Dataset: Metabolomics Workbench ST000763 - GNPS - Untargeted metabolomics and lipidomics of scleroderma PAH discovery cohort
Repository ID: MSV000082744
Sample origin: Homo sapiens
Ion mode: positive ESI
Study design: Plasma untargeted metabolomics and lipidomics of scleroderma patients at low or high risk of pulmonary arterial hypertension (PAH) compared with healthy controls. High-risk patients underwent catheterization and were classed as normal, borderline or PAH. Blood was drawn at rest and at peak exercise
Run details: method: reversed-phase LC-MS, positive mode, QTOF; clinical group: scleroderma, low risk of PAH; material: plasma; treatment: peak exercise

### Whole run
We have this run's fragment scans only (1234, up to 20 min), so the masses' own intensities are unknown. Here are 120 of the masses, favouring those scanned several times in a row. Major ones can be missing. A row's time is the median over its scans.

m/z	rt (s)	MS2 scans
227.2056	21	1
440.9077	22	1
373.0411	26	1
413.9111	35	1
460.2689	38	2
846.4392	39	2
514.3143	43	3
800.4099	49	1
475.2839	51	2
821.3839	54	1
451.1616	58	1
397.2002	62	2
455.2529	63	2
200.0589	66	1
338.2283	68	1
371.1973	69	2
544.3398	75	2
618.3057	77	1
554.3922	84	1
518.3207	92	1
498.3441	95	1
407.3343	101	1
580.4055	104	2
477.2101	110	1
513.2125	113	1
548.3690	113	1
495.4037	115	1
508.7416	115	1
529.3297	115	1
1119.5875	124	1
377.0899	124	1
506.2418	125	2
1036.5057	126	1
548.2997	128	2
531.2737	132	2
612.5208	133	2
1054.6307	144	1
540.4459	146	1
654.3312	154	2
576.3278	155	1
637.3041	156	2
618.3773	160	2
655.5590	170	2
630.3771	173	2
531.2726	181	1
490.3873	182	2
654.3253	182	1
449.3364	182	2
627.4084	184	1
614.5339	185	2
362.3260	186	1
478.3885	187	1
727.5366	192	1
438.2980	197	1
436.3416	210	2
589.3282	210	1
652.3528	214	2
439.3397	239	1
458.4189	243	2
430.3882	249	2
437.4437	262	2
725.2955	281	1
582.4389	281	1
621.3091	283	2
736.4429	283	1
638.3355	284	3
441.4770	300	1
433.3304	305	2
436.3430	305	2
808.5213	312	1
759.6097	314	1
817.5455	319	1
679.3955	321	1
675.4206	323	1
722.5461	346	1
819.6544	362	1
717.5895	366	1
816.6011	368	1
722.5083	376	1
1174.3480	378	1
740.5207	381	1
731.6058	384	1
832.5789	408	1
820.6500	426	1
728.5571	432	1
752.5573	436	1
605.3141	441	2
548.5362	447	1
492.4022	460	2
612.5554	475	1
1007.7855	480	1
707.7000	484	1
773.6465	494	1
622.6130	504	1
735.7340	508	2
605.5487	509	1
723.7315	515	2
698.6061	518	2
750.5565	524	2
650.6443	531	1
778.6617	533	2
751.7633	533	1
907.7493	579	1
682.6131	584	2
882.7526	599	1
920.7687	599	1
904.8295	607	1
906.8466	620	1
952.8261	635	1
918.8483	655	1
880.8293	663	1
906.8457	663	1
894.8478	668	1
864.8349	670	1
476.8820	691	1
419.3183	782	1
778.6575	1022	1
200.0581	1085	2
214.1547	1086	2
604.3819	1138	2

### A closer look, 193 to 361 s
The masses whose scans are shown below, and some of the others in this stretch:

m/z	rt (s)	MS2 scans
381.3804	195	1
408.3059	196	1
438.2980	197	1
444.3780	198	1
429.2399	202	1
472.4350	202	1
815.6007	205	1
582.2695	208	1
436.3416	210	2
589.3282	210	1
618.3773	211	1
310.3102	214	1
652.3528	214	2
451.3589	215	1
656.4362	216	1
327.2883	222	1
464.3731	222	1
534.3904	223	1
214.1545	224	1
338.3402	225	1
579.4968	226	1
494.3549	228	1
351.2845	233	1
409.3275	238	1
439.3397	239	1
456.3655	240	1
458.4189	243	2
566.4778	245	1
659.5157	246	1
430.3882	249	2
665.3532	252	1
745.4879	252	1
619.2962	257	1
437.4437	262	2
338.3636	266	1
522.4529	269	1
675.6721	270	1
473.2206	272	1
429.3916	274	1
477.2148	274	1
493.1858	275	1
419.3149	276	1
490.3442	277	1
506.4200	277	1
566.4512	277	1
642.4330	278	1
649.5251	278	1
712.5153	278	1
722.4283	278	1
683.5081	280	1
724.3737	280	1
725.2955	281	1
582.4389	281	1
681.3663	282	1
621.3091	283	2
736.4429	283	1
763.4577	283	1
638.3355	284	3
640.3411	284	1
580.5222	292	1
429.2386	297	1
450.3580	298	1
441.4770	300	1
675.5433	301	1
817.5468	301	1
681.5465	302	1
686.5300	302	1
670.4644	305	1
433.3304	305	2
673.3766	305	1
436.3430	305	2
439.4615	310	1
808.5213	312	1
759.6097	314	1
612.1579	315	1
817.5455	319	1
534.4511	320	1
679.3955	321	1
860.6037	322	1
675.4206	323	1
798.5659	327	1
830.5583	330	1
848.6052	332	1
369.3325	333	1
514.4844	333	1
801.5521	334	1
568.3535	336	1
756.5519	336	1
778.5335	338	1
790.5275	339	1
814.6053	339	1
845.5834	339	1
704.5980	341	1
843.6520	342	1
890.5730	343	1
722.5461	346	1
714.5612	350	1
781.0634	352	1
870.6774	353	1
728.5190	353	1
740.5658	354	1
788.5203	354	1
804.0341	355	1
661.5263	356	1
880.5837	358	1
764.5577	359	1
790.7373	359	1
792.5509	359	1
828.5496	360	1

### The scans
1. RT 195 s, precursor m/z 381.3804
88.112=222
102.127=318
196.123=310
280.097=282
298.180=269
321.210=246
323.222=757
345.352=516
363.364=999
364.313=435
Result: Low-mass fragments fit 102.127 C6H16N+, 88.112 C5H14N+.

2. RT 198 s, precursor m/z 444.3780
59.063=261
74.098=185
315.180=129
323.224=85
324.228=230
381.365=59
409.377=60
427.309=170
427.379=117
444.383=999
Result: No confident match or formula.

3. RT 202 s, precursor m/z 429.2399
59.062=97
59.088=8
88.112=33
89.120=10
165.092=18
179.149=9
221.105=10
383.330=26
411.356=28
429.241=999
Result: Low-mass fragments fit 88.112 C5H14N+.

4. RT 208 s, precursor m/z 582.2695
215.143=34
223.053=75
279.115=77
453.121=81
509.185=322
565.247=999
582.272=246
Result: Ion formula probably C29H46NO7P2+.
Peak assignments:
- 223.053 = C11H12O3P+
- 453.121 = C21H27O7P2+
- 509.185 = C25H35O7P2+ (C4H11N lost)
- 565.247 = C29H43O7P2+ (NH3 lost)
- 582.272 = precursor

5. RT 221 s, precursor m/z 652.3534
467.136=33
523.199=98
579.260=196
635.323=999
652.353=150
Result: Ion formula probably C34H56NO7P2+.
Peak assignments:
- 523.199 = C26H37O7P2+
- 579.260 = C30H45O7P2+ (C4H11N lost)
- 635.323 = C34H53O7P2+ (NH3 lost)
- 652.353 = precursor

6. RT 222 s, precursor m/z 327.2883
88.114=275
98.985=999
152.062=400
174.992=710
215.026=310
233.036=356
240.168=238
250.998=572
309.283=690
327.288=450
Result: Unassigned.

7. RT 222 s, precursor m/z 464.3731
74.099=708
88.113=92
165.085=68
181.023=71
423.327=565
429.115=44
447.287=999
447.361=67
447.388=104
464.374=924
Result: Ion formula probably C28H50NO4+. A better scan would help confirm this. Some main peaks are unassigned, so the spectrum may be mixed.

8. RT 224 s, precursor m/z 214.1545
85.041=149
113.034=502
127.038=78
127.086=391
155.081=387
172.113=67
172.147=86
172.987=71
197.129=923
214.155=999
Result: Ion formula probably C10H20N3O2+.
Peak assignments:
- 113.034 = C4H5N2O2+
- 127.086 = C6H11N2O+ (C4H9NO lost)
- 155.081 = C7H11N2O2+ (C3H9N lost)
- 197.129 = C10H17N2O2+ (NH3 lost)
- 214.155 = precursor

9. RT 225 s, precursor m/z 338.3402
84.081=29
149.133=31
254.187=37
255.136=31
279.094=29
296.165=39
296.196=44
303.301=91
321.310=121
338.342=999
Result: Ion formula probably C22H44NO+.

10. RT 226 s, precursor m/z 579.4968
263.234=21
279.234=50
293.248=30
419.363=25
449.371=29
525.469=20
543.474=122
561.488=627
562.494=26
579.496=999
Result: Ion formula probably C36H67O5+. A better scan would help confirm this.
Peak assignments:
- 279.234 = C18H31O2+
- 293.248 = C19H33O2+
- 543.474 = C36H63O3+ (2 H2O lost)
- 561.488 = C36H65O4+ (H2O lost)
- 579.496 = precursor
Chance of each structure for C36H66O5 [M+H]+:
- CCCCCCC(O)CC=CCCCCCCCC(=O)OC(=O)CCCCCCCC=CCC(O)CCCCCC (8%)
- other (92%)

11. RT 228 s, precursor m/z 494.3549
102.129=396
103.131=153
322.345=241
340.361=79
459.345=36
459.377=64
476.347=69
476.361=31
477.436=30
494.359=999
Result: Mass differences fit H2O to 476.347. Low-mass fragments fit 102.129 C6H16N+.

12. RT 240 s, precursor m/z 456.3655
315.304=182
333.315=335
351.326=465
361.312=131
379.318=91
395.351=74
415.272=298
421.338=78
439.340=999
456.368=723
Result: C26H50NO5+; most likely C26H46O5 as [M+NH4]+. No structure assigned.
Peak assignments:
- 315.304 = C23H39+
- 333.315 = C23H41O+
- 351.326 = C23H43O2+
- 361.312 = C24H41O2+
- 395.351 = C25H47O3+ (CH3NO2 lost)
- 439.340 = C26H47O5+ (NH3 lost)
- 456.368 = precursor
Chance of each structure for C26H46O5 [M+NH4]+:
- CCCCCCCCCCCCCCCCCC=C1CC(CO)(COC(C)=O)OC1=O (23%)
- other (77%)

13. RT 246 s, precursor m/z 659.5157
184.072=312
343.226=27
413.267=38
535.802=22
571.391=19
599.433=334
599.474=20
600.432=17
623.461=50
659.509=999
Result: C36H72N2O6P+; most likely C36H71N2O6P as [M+H]+. No structure assigned.

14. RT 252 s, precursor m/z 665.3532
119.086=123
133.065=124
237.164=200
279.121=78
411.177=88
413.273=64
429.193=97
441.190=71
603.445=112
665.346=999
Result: Low-mass fragments fit 119.086 C9H11+.

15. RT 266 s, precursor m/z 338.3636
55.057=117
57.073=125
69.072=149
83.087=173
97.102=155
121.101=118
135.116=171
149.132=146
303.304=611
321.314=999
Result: Low-mass fragments fit 135.116 C10H15+, 121.101 C9H13+, 97.102 C7H13+.

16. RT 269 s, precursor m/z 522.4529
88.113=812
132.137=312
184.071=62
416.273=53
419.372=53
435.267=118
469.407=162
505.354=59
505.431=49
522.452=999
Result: Low-mass fragments fit 88.113 C5H14N+.

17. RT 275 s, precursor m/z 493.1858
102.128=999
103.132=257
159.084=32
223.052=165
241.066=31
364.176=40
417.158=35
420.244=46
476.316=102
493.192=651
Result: Ion formula probably C25H35O6P2+. A better scan would help confirm this.

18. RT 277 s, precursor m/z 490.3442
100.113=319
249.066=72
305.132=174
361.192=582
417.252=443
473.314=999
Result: Low-mass fragments fit 100.113 C6H14N+. Candidate ion formulas, none certain: C31H44N3O2+, score 0.16.

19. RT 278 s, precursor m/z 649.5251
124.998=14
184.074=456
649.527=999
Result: C35H74N2O6P+; most likely C35H73N2O6P as [M+H]+. No structure assigned. Likely class: Sphingolipids.
Peak assignments:
- 184.074 = C5H15NO4P+
- 649.527 = precursor

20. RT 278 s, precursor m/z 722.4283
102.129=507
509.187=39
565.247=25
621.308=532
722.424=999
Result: Low-mass fragments fit 102.129 C6H16N+. Candidate ion formulas, none certain: C35H64NO14+, score 0.12.

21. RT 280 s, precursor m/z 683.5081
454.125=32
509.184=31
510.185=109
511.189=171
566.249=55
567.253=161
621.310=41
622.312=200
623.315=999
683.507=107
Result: Ion formula probably C36H73N2NaO6P+. Some main peaks are unassigned, so the spectrum may be mixed.

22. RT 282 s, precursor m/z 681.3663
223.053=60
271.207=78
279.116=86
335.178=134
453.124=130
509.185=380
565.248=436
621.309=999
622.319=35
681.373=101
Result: Candidate ion formulas, none certain: C36H57O10S+, score 0.15.

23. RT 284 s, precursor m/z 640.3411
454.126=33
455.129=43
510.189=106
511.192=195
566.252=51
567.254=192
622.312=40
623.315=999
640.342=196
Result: Mass differences fit NH3 to 623.315. Candidate ion formulas, none certain: C35H50N3O6S+, score 0.31.

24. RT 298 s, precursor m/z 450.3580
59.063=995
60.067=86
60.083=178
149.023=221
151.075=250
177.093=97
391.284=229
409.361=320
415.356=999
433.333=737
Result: Mass differences fit NH3 to 433.333, C3H9N to 391.284.

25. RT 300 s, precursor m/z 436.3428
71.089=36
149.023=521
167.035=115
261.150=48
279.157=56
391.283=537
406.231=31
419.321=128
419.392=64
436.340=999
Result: Ion formula probably C26H46NO4+. A better scan would help confirm this.
Peak assignments:
- 149.023 = C8H5O3+
- 167.035 = C8H7O4+
- 391.283 = C24H39O4+ (C2H7N lost)
- 436.340 = precursor
Chance of each structure for C26H42O4 [M+NH4]+:
- Dinonyl phthalate, CCCCCCCCCOC(=O)c1ccccc1C(=O)OCCCCCCCCC (14%)
- Octyl decyl phthalate, CCCCCCCCCCOC(=O)c1ccccc1C(=O)OCCCCCCCC (9%)
- 1-O-heptyl 2-O-undecyl benzene-1,2-dicarboxylate, CCCCCCCCCCCOC(=O)c1ccccc1C(=O)OCCCCCCC (5%)
- 2-octadecoxycarbonylbenzoic acid, CCCCCCCCCCCCCCCCCCOC(=O)c1ccccc1C(=O)O (3%)
- other (69%)

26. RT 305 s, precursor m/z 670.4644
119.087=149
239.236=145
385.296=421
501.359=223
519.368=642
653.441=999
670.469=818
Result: Ion formula probably C40H64NO7+.
Peak assignments:
- 119.087 = C9H11+
- 239.236 = C16H31O+
- 385.296 = C22H41O5+
- 501.359 = C31H49O5+
- 519.368 = C31H51O6+
- 653.441 = C40H61O7+ (NH3 lost)
- 670.469 = precursor

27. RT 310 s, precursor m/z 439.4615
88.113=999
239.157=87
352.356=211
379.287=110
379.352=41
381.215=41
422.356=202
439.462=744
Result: Ion formula C28H59N2O+; adduct and structure open. A better scan would help confirm this.

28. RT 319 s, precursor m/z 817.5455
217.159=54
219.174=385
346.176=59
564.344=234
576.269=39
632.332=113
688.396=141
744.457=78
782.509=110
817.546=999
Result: C48H73N4O7+; most likely C48H69N3O7 as [M+NH4]+. No structure assigned. Likely class: Benzene and substituted derivatives.
Peak assignments:
- 217.159 = C15H21O+
- 219.174 = C15H23O+
- 346.176 = C18H24N3O4+
- 564.344 = C33H46N3O5+
- 576.269 = C32H38N3O7+
- 632.332 = C36H46N3O7+
- 688.396 = C40H54N3O7+
- 744.457 = C44H62N3O7+ (C4H11N lost)
- 782.509 = C48H68N3O6+ (H2O + NH3 lost)
- 817.546 = precursor
Chance of each structure for C48H69N3O7 [M+NH4]+:
- CC(C)(C)c1cc(Cn2c(=O)n(Cc3cc(C(C)(C)C)c(O)c(C(C)(C)C)c3)c(=O)n(C(O)c3cc(C(C)(C)C)c(O)c(C(C)(C)C)c3)c2=O)cc(C(C)(C)C)c1O (in silico) (12%)
- CC(C)(C)c1cc(Cn2c(=O)n(Cc3cc(C(C)(C)C)c(O)c(C(C)(C)C)c3)c(=O)n(Cc3cc(C(C)(C)C)c(O)c(C(C)(C)CO)c3)c2=O)cc(C(C)(C)C)c1O (in silico) (4%)
- other (84%)

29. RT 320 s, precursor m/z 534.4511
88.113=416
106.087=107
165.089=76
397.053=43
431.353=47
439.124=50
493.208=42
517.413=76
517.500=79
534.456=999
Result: Ion formula probably C33H60NO4+. A better scan would help confirm this.
Peak assignments:
- 88.113 = C5H14N+
- 106.087 = C4H12NO2+
- 431.353 = C28H47O3+
- 534.456 = precursor

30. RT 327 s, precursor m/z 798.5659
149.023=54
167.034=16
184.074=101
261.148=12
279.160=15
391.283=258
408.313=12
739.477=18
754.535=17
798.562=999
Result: Tentatively the lipid PC 36:4;O (C44H80NO9P, [M+H]+). A better scan would help confirm this.
Peak assignments:
- 149.023 = C8H5O3+
- 167.034 = C8H7O4+
- 184.074 = C5H15NO4P+
- 261.148 = C16H21O3+
- 279.160 = C16H23O4+
- 391.283 = C24H39O4+
- 408.313 = C24H42NO4+
- 754.535 = C42H77NO8P+ (C2H4O lost)
- 798.562 = precursor

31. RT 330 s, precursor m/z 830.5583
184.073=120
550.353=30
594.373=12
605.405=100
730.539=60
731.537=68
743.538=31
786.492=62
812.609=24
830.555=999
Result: Ion formula probably C44H81NO11P+.
Peak assignments:
- 184.073 = C5H15NO4P+
- 550.353 = C27H53NO8P+
- 730.539 = C40H77NO8P+
- 731.537 = C43H73NO8+•
- 743.538 = C44H73NO8+•
- 786.492 = C41H73NO11P+ (C3H8 lost)
- 830.555 = precursor

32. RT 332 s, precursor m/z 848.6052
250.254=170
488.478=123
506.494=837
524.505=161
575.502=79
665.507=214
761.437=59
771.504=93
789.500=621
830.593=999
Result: Ion formula probably C45H86NO13+. A better scan would help confirm this.

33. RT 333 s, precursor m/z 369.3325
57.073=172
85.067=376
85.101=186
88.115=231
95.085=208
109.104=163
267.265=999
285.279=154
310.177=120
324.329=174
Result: Low-mass fragments fit 95.085 C7H11+, 85.101 C6H13+.

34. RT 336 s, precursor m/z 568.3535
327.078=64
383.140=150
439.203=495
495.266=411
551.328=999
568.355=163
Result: C34H51NO4P+; most likely C34H47O4P as [M+NH4]+. No structure assigned.
Peak assignments:
- 327.078 = C18H16O4P+
- 383.140 = C22H24O4P+
- 439.203 = C26H32O4P+
- 495.266 = C30H40O4P+ (C4H11N lost)
- 551.328 = C34H48O4P+ (NH3 lost)
- 568.355 = precursor
Chance of each structure for C34H47O4P [M+NH4]+:
- bis(2,4-ditert-butylphenyl) phenyl phosphate, CC(C)(C)c1ccc(OP(=O)(Oc2ccccc2)Oc2ccc(C(C)(C)C)cc2C(C)(C)C)c(C(C)(C)C)c1 (22%)
- CC(C)(C)c1ccc(OP(=O)(Oc2ccc(C(C)(C)C)cc2)Oc2ccc(C(C)(C)C)cc2C(C)(C)C)cc1 (in silico) (12%)
- other (66%)

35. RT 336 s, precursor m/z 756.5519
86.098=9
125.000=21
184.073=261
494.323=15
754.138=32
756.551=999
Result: Fragments are those of a phosphatidylcholine. Mass fits PC 34:3, C42H78NO8P, as [M+H]+.
Peak assignments:
- 125.000 = C2H6O4P+
- 184.073 = C5H15NO4P+
- 494.323 = C24H49NO7P+
- 756.551 = precursor

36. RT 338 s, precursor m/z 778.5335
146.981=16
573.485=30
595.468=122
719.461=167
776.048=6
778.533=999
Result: Elutes with scan 35, and the two masses fit one molecule, C42H78NO8P, as [M+H]+ there and [M+Na]+ here. So this ion is probably C42H78NNaO8P+.
Peak assignments:
- 146.981 = C2H5NaO4P+
- 719.461 = C39H69NaO8P+ (C3H9N lost)
- 778.533 = precursor

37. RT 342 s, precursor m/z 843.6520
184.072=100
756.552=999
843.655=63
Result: C47H92N2O8P+; most likely C47H88NO8P as [M+NH4]+. No structure assigned. A better scan would help confirm this.
Peak assignments:
- 184.072 = C5H15NO4P+
- 756.552 = C42H79NO8P+ (C5H13N lost)
- 843.655 = precursor

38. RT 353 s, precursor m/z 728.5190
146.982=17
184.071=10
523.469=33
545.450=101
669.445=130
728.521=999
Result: C38H76NNaO8P+; most likely C38H76NO8P as [M+Na]+. No structure assigned. Likely class: Glycerophospholipids.
Peak assignments:
- 146.982 = C2H5NaO4P+
- 669.445 = C35H67NaO8P+ (C3H9N lost)
- 728.521 = precursor

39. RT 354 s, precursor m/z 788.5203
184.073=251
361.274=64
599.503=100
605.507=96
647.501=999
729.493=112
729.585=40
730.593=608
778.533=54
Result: Ion formula probably C45H75NO8P+.

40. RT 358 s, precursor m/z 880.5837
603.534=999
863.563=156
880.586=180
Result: C45H87NO13P+; most likely C45H83O13P as [M+NH4]+. No structure assigned. Likely class: Glycerophospholipids.
Peak assignments:
- 603.534 = C39H71O4+
- 863.563 = C45H84O13P+ (NH3 lost)
- 880.586 = precursor

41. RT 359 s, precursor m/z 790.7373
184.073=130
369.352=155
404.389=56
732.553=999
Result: Ion formula probably C54H96NO2+. Some main peaks are unassigned, so the spectrum may be mixed.

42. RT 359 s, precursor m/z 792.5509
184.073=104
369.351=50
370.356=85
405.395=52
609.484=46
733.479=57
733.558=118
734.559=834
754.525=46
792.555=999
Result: Ion formula probably C43H80NNaO8P+.

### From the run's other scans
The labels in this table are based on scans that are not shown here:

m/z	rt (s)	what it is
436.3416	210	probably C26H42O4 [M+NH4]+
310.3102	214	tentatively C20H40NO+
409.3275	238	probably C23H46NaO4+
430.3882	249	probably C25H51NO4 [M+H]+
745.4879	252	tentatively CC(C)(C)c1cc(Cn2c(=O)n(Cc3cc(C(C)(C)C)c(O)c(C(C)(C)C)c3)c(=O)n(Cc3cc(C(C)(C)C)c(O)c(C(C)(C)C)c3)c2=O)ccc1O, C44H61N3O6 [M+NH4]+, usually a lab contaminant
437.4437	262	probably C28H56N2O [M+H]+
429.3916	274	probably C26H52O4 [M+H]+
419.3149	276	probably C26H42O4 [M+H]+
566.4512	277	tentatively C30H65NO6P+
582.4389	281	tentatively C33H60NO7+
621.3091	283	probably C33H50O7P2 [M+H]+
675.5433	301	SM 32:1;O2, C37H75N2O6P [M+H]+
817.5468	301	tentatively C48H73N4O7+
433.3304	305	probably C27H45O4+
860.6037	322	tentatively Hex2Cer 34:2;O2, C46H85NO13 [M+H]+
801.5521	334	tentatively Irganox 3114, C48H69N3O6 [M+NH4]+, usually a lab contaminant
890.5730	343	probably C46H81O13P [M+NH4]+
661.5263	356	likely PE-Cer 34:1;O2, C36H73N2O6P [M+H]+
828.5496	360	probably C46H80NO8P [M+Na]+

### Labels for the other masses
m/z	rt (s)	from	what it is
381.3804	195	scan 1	unknown
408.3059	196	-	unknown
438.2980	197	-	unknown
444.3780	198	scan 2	unknown
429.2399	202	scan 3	unknown
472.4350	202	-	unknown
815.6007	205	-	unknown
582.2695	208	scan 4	tentatively C29H46NO7P2+
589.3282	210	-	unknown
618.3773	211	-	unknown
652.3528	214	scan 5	tentatively C34H56NO7P2+
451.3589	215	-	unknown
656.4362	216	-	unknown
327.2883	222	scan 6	unknown
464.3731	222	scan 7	tentatively C28H50NO4+ (the spectrum may be mixed)
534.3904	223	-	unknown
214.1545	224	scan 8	tentatively C10H20N3O2+
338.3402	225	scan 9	tentatively C22H44NO+
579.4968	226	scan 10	tentatively C36H67O5+
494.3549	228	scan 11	unknown
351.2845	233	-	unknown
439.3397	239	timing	probably [M+H]+ of the molecule that gives 456.3655 (C26H46O5)
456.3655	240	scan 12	probably C26H46O5 [M+NH4]+
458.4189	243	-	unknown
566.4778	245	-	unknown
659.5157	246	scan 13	probably C36H71N2O6P [M+H]+
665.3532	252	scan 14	unknown
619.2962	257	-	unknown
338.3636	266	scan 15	unknown
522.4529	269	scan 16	unknown
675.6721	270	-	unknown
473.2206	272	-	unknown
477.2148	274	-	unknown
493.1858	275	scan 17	tentatively C25H35O6P2+
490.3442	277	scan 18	unknown
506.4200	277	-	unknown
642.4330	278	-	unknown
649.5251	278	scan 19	probably C35H73N2O6P [M+H]+
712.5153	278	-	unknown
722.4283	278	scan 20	unknown
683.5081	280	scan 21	tentatively C36H73N2NaO6P+ (the spectrum may be mixed)
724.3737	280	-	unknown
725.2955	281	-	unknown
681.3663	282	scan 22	unknown
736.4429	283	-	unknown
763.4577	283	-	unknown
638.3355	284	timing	probably [M+NH4]+ of the molecule that gives 621.3091 (C33H50O7P2)
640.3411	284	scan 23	unknown
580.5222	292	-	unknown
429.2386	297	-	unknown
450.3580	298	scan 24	unknown
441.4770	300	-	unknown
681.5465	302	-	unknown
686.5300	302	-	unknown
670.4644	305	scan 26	tentatively C40H64NO7+
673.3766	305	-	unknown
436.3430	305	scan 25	tentatively C26H46NO4+
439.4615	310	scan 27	probably C28H59N2O+
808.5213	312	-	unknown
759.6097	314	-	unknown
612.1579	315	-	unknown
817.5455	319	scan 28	probably C48H69N3O7 [M+NH4]+
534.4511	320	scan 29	tentatively C33H60NO4+
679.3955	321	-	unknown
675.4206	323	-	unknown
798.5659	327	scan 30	tentatively PC 36:4;O, C44H80NO9P [M+H]+
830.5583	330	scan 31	tentatively C44H81NO11P+
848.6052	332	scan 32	tentatively C45H86NO13+
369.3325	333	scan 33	unknown
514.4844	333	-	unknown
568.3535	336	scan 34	probably C34H47O4P [M+NH4]+
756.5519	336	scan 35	PC 34:3, C42H78NO8P [M+H]+
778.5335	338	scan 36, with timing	probably [M+Na]+ of the molecule that gives 756.5519 (PC 34:3)
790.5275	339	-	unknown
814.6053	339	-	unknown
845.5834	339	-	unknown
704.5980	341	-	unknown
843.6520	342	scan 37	probably C47H88NO8P [M+NH4]+
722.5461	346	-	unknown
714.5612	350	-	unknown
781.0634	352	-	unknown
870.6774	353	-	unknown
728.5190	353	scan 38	probably C38H76NO8P [M+Na]+
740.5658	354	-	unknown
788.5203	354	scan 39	tentatively C45H75NO8P+
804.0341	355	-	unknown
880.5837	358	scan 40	probably C45H83O13P [M+NH4]+
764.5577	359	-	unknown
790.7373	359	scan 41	tentatively C54H96NO2+ (the spectrum may be mixed)
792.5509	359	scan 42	tentatively C43H80NNaO8P+

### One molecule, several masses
- At 240 s, 2 masses probably come from one molecule, C26H46O5: 456.3655 [M+NH4]+ and 439.3397 [M+H]+.
- At 283 s, 2 masses probably come from one molecule, C33H50O7P2: 621.3091 [M+H]+ and 638.3355 [M+NH4]+.
- At 336 s, 2 masses probably come from one molecule, PC 34:3 (C42H78NO8P): 756.5519 [M+H]+ and 778.5335 [M+Na]+.